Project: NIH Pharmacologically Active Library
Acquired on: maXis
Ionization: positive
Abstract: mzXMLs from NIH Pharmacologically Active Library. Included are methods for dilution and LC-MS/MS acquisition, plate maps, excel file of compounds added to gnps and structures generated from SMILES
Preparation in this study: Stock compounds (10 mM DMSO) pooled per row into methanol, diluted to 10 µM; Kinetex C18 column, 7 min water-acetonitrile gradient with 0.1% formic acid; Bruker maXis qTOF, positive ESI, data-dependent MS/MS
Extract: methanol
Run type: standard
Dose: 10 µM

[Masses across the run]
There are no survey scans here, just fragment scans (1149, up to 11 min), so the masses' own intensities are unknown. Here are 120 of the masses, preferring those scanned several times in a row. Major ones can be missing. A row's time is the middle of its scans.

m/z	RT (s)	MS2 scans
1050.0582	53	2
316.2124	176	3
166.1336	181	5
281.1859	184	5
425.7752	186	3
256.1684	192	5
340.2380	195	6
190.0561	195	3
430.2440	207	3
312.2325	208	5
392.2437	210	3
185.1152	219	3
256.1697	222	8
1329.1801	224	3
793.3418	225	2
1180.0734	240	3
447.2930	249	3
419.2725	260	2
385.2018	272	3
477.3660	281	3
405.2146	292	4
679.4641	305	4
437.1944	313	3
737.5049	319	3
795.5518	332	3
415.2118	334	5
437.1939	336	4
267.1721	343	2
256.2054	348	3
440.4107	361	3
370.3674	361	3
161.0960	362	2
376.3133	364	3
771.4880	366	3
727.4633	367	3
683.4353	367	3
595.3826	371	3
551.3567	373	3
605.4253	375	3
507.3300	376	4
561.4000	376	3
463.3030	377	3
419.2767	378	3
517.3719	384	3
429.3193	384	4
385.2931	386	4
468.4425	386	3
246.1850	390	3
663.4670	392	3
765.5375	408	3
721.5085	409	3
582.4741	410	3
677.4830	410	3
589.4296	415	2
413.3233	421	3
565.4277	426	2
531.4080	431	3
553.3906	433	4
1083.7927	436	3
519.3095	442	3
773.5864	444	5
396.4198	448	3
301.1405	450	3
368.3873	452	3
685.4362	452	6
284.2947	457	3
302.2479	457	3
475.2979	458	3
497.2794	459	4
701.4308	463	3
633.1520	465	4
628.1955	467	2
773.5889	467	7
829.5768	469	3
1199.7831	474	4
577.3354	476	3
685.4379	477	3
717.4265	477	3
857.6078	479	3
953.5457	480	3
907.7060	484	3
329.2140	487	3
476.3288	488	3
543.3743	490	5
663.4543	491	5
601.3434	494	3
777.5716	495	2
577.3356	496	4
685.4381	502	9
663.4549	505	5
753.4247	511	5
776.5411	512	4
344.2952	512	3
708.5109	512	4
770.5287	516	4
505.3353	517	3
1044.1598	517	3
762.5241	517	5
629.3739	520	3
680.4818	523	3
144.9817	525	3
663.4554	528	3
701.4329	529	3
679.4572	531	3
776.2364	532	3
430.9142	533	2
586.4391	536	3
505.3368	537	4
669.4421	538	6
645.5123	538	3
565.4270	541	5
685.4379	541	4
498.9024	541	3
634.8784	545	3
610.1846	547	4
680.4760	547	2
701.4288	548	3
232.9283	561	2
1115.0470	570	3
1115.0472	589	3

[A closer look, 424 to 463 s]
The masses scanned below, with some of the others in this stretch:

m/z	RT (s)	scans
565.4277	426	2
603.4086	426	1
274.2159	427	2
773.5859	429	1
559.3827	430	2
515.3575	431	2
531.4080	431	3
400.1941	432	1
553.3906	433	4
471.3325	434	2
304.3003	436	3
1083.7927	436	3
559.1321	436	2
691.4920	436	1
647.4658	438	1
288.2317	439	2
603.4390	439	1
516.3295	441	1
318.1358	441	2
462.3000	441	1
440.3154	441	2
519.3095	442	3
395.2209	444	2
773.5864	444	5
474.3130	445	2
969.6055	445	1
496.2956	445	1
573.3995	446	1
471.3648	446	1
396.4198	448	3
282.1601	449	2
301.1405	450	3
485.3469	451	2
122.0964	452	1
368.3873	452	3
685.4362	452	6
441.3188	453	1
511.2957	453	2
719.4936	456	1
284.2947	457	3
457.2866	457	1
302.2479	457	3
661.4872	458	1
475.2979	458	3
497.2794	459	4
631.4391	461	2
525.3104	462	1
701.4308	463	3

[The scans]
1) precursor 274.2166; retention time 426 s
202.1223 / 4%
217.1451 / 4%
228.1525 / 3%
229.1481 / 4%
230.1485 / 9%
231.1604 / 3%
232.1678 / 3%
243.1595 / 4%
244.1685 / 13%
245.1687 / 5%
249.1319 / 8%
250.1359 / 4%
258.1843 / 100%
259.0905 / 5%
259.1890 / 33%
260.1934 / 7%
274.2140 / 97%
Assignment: Ion C18H28NO+, likely [M+H]+ of C18H27NO; structure open. This scan alone may not settle the call. (p = 0.81).
Chance of each structure for C18H27NO [M+H]+:
5,7-ditert-butyl-2-propan-2-yl-1,3-benzoxazole, CC(C)c1nc2cc(C(C)(C)C)cc(C(C)(C)C)c2o1 (0.22)
CC(C)(C)c1cc(C2=NCCC2)cc(C(C)(C)C)c1O (in silico) (0.10)
4,7-ditert-butyl-5-propan-2-ylfuro[2,3-c]pyridine, CC(C)c1nc(C(C)(C)C)c2occc2c1C(C)(C)C (0.03)
something else (0.65)
Annotated peaks:
244.1685 = C16H22NO+ (C2H6 lost)
258.1843 = C17H24NO+ (CH4 lost)
274.2140 = precursor

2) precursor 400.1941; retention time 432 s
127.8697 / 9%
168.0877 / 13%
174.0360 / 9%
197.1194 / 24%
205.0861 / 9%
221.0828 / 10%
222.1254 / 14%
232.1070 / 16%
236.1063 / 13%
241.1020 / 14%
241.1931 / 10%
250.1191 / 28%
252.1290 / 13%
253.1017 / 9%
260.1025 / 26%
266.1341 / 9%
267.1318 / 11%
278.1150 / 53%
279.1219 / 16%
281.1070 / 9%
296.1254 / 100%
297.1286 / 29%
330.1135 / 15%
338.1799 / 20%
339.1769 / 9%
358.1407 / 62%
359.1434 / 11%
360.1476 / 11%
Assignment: [M+H]+ of C23H29NO3S, probably CCCOC(=O)c1c(-c2ccccc2)nc(CC)c(C(=O)SCC)c1CCC. (p = 0.79).
Chance of each structure:
CCCOC(=O)c1c(-c2ccccc2)nc(CC)c(C(=O)SCC)c1CCC as [M+H]+ (0.79)
CCCOC(=O)c1c(CC)c(C(=O)SCC)c(CC)[n+](C)c1-c1ccccc1 as [M]+ (0.05)
something else (0.16)
Annotated peaks:
174.0360 = C10H8NS+
205.0861 = C12H13O3+ (C11H17NS lost)
222.1254 = C16H16N+ (C7H14O3S lost)
236.1063 = C16H14NO+ (C7H16O2S lost)
241.1020 = C16H17S+ (C7H13NO3 lost)
241.1931 = C18H25+ (C5H5NO3S lost)
250.1191 = C17H16NO+ (C6H14O2S lost)
278.1150 = C18H16NO2+
279.1219 = C19H19S+ (C4H11NO3 lost)
296.1254 = C18H18NO3+ (C5H12S lost)
330.1135 = C18H20NO3S+ (C5H10 lost)
339.1769 = C22H27OS+ (CH3NO2 lost)

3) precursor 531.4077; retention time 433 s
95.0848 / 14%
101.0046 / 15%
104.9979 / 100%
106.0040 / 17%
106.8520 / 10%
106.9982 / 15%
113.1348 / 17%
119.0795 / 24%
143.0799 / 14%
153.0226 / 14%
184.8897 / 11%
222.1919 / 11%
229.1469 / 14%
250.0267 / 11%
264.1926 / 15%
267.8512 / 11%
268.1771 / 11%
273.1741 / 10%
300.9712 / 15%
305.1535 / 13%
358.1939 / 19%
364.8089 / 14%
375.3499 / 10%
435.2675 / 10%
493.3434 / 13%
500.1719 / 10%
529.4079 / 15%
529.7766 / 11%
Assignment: Likely Didodecyl 3,3'-sulphinylbispropionate, CCCCCCCCCCCCOC(=O)CC[S+]([O-])CCC(=O)OCCCCCCCCCCCC or a close isomer (C30H58O5S, [M+H]+).

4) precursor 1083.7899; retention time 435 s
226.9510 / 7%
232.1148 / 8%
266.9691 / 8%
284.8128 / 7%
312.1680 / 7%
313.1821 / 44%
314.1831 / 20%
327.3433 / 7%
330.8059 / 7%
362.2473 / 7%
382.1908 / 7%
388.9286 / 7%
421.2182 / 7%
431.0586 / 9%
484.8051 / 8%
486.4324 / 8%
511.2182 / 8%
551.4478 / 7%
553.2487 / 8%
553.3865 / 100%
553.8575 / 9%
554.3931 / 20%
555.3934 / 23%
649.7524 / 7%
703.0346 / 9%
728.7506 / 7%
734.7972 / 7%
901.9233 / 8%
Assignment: Appears at about the same time as scan 3, and together they fit one molecule, C30H58O5S, as [M+H]+ there and [2M+Na]+ here. From this scan alone: Tentative composition C66H108NaO10+. This ion alone may not settle the call. Much of the strong signal is not assigned to this ion.

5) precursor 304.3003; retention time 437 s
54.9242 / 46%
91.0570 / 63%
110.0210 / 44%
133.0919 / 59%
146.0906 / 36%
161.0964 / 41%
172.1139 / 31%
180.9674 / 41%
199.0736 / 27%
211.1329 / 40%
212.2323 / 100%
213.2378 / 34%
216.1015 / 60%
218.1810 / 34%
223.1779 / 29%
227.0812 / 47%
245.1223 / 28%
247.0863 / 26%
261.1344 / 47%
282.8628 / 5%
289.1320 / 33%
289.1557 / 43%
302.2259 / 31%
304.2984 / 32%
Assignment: Tentative composition C21H38N+. Much of the strong signal is not assigned to this ion.

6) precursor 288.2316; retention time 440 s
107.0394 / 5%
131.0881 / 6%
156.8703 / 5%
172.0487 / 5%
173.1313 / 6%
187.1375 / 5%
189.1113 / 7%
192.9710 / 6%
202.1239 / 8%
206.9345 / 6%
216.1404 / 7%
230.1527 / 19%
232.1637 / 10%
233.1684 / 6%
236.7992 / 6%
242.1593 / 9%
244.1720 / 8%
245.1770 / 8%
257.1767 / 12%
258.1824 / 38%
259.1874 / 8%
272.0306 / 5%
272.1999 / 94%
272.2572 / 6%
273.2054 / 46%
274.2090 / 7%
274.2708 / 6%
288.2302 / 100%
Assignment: Tentative composition C19H30NO+. This scan alone may not settle the call. (p = 0.53).
Annotated peaks:
173.1313 = C13H17+ (C6H13NO lost)
202.1239 = C13H16NO+ (C6H14 lost)
230.1527 = C15H20NO+ (C4H10 lost)
258.1824 = C17H24NO+ (C2H6 lost)
272.1999 = C18H26NO+ (CH4 lost)
288.2302 = precursor

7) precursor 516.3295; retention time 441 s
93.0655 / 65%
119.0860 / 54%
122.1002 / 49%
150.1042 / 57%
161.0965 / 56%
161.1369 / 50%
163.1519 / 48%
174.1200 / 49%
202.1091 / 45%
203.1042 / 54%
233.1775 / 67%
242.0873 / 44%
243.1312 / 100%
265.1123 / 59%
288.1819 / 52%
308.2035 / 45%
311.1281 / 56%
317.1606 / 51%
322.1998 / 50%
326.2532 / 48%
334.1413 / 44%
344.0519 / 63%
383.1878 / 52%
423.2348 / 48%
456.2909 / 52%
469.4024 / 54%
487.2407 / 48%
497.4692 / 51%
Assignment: Tentative composition C28H47NNaO6+. This scan alone may not settle the call.

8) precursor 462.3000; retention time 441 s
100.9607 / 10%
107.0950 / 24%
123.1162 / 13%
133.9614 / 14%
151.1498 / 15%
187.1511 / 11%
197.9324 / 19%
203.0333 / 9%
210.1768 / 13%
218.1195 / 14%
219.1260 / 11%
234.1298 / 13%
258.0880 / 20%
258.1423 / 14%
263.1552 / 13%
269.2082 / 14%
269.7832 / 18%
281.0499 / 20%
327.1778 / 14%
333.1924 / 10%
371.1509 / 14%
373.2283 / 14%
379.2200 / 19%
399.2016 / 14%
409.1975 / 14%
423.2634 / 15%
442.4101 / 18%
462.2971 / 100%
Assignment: Tentative composition C28H41NNaO3+. This ion alone may not settle the call. Much of the strong signal is not assigned to this ion.

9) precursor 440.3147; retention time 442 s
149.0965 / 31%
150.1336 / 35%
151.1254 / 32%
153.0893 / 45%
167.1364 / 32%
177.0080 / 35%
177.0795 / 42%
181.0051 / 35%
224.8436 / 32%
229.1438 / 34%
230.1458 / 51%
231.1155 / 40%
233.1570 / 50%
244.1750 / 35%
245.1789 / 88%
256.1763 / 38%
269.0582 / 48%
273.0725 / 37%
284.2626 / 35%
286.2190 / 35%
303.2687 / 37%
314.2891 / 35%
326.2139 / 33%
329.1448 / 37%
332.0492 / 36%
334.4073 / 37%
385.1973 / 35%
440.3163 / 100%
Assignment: Tentative composition C28H42NO3+. This scan alone may not settle the call. Much of the strong signal is not assigned to this ion.

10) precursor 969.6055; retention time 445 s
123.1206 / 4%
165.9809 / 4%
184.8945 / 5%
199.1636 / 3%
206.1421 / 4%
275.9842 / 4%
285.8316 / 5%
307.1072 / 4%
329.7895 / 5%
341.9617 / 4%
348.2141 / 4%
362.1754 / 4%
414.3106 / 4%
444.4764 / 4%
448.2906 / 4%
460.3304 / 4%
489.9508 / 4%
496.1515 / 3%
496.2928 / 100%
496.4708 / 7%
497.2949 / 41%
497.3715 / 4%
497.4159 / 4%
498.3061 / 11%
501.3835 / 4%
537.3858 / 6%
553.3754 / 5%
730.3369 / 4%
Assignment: Tentative composition C56H88N2NaO6P2+. This ion alone may not settle the call. (p = 0.65).
Annotated peaks:
496.4708 = C31H62NO3+

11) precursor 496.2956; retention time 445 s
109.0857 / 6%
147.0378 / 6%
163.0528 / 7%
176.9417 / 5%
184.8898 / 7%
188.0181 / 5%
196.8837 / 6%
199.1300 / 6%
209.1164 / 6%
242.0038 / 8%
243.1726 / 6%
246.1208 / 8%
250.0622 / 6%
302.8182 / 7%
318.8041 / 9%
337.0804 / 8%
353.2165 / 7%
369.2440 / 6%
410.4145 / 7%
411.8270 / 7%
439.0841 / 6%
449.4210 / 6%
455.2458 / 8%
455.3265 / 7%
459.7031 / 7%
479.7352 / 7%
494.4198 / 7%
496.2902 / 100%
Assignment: Tentative composition C28H44NNaO3P+. This ion alone may not settle the call.

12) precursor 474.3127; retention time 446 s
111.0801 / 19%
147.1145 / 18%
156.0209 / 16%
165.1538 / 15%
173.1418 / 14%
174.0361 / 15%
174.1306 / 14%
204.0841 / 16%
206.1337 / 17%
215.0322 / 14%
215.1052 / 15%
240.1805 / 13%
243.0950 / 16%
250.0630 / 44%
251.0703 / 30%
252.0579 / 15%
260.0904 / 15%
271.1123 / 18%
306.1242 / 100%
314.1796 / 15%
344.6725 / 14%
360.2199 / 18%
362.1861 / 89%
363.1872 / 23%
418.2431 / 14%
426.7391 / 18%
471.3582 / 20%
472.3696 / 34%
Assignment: Tentative composition C28H45NO3P+. This scan alone may not settle the call.

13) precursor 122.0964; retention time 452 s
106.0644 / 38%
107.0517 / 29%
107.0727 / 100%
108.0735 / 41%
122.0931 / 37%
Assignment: Ion C8H12N+, likely [M+H]+ of C8H11N; structure open. (p = 0.97).
Chance of each structure for C8H11N [M+H]+:
N,N-Dimethylaniline, CN(C)c1ccccc1 (0.49)
3,4-Dimethylaniline, Cc1ccc(N)cc1C (0.06)
2,4-Dimethylaniline, Cc1ccc(N)c(C)c1 (0.04)
something else (0.41)
Annotated peaks:
106.0644 = C7H8N+ (CH4 lost)

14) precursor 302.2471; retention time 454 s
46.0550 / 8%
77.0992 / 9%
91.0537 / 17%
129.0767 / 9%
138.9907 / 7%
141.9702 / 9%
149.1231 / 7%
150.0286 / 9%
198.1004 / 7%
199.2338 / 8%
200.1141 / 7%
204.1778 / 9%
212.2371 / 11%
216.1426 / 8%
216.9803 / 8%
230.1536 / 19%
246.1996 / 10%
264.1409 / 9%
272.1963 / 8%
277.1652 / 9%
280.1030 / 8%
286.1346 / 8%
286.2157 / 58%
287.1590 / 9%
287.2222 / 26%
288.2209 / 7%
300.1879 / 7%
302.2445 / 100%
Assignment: Tentative composition C20H32NO+.

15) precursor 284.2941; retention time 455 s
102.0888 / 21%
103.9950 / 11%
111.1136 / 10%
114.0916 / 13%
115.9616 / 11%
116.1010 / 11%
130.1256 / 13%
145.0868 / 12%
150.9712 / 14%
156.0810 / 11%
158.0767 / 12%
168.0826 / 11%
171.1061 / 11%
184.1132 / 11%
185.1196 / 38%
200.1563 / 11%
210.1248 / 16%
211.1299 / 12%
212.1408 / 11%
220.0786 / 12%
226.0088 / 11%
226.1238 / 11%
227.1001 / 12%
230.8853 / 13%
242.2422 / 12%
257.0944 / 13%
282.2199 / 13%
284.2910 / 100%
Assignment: Tentative composition C18H38NO+. This scan alone may not settle the call. Much of the strong signal is not assigned to this ion.

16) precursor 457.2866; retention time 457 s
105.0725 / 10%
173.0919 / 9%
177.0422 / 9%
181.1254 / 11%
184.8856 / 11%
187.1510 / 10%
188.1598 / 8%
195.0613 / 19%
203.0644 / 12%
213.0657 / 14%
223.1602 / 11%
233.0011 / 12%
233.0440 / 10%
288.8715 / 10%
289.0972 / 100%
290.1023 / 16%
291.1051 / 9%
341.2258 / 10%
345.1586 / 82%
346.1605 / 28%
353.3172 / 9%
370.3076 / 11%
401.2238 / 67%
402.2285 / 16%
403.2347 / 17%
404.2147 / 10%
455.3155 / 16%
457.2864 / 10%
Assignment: Ion formula C28H42O3P+; adduct and structure open. This ion alone may not settle the call. (p = 0.93).
Annotated peaks:
213.0657 = C10H14O3P+
289.0972 = C16H18O3P+ (C12H24 lost)
345.1586 = C20H26O3P+ (C8H16 lost)
353.3172 = C26H41+ (C2HO3P lost)
401.2238 = C24H34O3P+ (C4H8 lost)
403.2347 = C24H36O3P+ (C4H6 lost)
457.2864 = precursor

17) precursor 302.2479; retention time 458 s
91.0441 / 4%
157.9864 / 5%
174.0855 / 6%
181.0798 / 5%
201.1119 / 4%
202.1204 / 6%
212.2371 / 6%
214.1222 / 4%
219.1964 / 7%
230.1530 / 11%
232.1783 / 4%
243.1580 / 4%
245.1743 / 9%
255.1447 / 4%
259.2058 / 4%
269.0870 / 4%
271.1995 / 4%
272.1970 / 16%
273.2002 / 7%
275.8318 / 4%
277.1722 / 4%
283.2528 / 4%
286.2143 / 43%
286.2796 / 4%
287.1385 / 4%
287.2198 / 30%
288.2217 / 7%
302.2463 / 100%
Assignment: Tentative composition C20H32NO+. This scan alone may not settle the call. (p = 0.72).
Annotated peaks:
202.1204 = C13H16NO+ (C7H16 lost)
230.1530 = C15H20NO+ (C5H12 lost)
259.2058 = C18H27O+ (C2H5N lost)
272.1970 = C18H26NO+ (C2H6 lost)
286.2143 = C19H28NO+ (CH4 lost)
302.2463 = precursor

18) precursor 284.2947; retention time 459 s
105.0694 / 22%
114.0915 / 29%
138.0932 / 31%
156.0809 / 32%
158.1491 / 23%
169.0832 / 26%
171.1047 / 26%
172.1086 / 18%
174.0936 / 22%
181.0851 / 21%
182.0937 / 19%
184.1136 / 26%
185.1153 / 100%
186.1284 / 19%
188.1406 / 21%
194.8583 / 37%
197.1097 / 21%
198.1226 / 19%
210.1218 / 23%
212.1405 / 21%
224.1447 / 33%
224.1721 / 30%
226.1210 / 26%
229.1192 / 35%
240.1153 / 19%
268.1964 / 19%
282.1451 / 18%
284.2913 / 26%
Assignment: Tentative composition C18H38NO+. Much of the strong signal is not assigned to this ion.

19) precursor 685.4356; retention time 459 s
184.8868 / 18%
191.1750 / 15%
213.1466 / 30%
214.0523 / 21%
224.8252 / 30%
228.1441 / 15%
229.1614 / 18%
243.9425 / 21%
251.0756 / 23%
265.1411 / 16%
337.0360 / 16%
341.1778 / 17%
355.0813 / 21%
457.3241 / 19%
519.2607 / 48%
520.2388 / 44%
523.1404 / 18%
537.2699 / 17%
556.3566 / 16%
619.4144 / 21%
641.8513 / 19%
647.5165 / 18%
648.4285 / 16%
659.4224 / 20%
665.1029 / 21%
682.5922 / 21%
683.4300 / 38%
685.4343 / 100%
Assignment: Ion formula C42H63NaO4P+; adduct and structure open. This ion alone may not settle the call.

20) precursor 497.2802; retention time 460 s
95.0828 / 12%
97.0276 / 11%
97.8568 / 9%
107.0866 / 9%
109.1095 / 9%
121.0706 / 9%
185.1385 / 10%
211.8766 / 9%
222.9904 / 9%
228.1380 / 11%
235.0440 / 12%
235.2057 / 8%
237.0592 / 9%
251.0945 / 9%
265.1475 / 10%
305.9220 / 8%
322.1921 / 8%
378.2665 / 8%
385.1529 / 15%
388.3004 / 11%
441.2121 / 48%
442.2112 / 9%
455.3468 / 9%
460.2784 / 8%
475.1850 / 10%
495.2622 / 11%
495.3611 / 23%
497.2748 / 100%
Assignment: Ion formula C28H43NaO4P+; adduct and structure open. This ion alone may not settle the call.

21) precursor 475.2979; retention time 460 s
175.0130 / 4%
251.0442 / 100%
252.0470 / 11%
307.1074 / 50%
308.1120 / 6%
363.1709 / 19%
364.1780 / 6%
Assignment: [M+H]+ of C28H43O4P; best candidate, uncertain: bis(2,4-ditert-butylphenyl) hydrogen phosphate, CC(C)(C)c1ccc(OP(=O)(O)Oc2ccc(C(C)(C)C)cc2C(C)(C)C)c(C(C)(C)C)c1. (p = 0.67).
Chance of each structure for C28H43O4P [M+H]+:
bis(2,4-ditert-butylphenyl) hydrogen phosphate, CC(C)(C)c1ccc(OP(=O)(O)Oc2ccc(C(C)(C)C)cc2C(C)(C)C)c(C(C)(C)C)c1 (0.67)
something else (0.33)
Annotated peaks:
175.0130 = C6H8O4P+
251.0442 = C12H12O4P+
307.1074 = C16H20O4P+ (C12H24 lost)
363.1709 = C20H28O4P+ (C8H16 lost)

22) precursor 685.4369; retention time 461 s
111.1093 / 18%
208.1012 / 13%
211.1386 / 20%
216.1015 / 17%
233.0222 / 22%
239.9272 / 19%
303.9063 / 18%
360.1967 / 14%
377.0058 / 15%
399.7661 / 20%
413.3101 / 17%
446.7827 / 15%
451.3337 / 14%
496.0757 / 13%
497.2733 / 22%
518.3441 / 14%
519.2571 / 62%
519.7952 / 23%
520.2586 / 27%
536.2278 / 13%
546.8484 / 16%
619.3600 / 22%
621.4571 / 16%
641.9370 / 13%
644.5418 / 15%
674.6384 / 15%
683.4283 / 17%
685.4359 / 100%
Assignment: Ion formula C42H63NaO4P+; adduct and structure open. This ion alone may not settle the call.

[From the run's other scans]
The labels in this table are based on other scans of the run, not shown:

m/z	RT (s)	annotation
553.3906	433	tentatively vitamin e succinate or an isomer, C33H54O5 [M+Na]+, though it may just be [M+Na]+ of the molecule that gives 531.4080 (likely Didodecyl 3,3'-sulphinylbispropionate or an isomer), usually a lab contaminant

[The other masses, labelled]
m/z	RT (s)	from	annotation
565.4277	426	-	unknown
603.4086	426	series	likely a PEG-type polymer or detergent, in a series with steps of C2H4O
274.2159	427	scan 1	probably C18H27NO [M+H]+
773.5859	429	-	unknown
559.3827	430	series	likely a PEG-type polymer or detergent, in a series with steps of C2H4O
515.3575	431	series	likely a PEG-type polymer or detergent, in a series with steps of C2H4O
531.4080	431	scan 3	likely Didodecyl 3,3'-sulphinylbispropionate or an isomer, C30H58O5S [M+H]+, usually a lab contaminant
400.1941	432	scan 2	likely CCCOC(=O)c1c(-c2ccccc2)nc(CC)c(C(=O)SCC)c1CCC, C23H29NO3S [M+H]+
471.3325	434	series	likely a PEG-type polymer or detergent, in a series with steps of C2H4O
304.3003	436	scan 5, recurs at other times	tentatively C21H38N+ (the spectrum may be mixed) (perhaps background, or a peak's tail)
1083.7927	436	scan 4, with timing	tentatively C66H108NaO10+ (the spectrum may be mixed), though it may just be [2M+Na]+ of the molecule that gives 531.4080 (likely Didodecyl 3,3'-sulphinylbispropionate or an isomer), usually a lab contaminant
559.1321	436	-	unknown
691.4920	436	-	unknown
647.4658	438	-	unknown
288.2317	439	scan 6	tentatively C19H30NO+
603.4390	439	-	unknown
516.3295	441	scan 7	tentatively C28H47NNaO6+
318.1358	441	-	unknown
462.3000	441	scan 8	tentatively C28H41NNaO3+ (the spectrum may be mixed)
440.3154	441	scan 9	tentatively C28H42NO3+ (the spectrum may be mixed)
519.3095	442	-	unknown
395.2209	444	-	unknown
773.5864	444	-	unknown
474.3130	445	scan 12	tentatively C28H45NO3P+
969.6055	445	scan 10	tentatively C56H88N2NaO6P2+
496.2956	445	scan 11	tentatively C28H44NNaO3P+
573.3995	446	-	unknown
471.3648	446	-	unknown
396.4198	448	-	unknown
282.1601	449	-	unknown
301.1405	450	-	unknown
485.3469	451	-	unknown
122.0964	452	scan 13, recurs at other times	probably C8H11N [M+H]+ (perhaps background, or a peak's tail)
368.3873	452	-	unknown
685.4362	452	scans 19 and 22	probably C42H63NaO4P+
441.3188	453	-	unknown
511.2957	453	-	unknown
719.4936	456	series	likely a PEG-type polymer or detergent, in a series with steps of C2H4O
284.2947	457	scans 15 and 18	tentatively C18H38NO+ (the spectrum may be mixed)
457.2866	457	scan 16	probably C28H42O3P+
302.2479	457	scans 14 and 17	tentatively C20H32NO+
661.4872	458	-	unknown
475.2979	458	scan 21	tentatively bis(2,4-ditert-butylphenyl) hydrogen phosphate, C28H43O4P [M+H]+, usually a lab contaminant
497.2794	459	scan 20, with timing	probably [M+Na]+ of the molecule that gives 475.2979 (C28H43O4P), usually a lab contaminant
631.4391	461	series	likely a PEG-type polymer or detergent, in a series with steps of C2H4O
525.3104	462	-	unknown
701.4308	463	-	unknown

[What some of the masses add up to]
- At 458 s, 2 masses probably come from one molecule, tentatively bis(2,4-ditert-butylphenyl) hydrogen phosphate (C28H43O4P), usually a lab contaminant: 475.2979 [M+H]+ and 497.2794 [M+Na]+.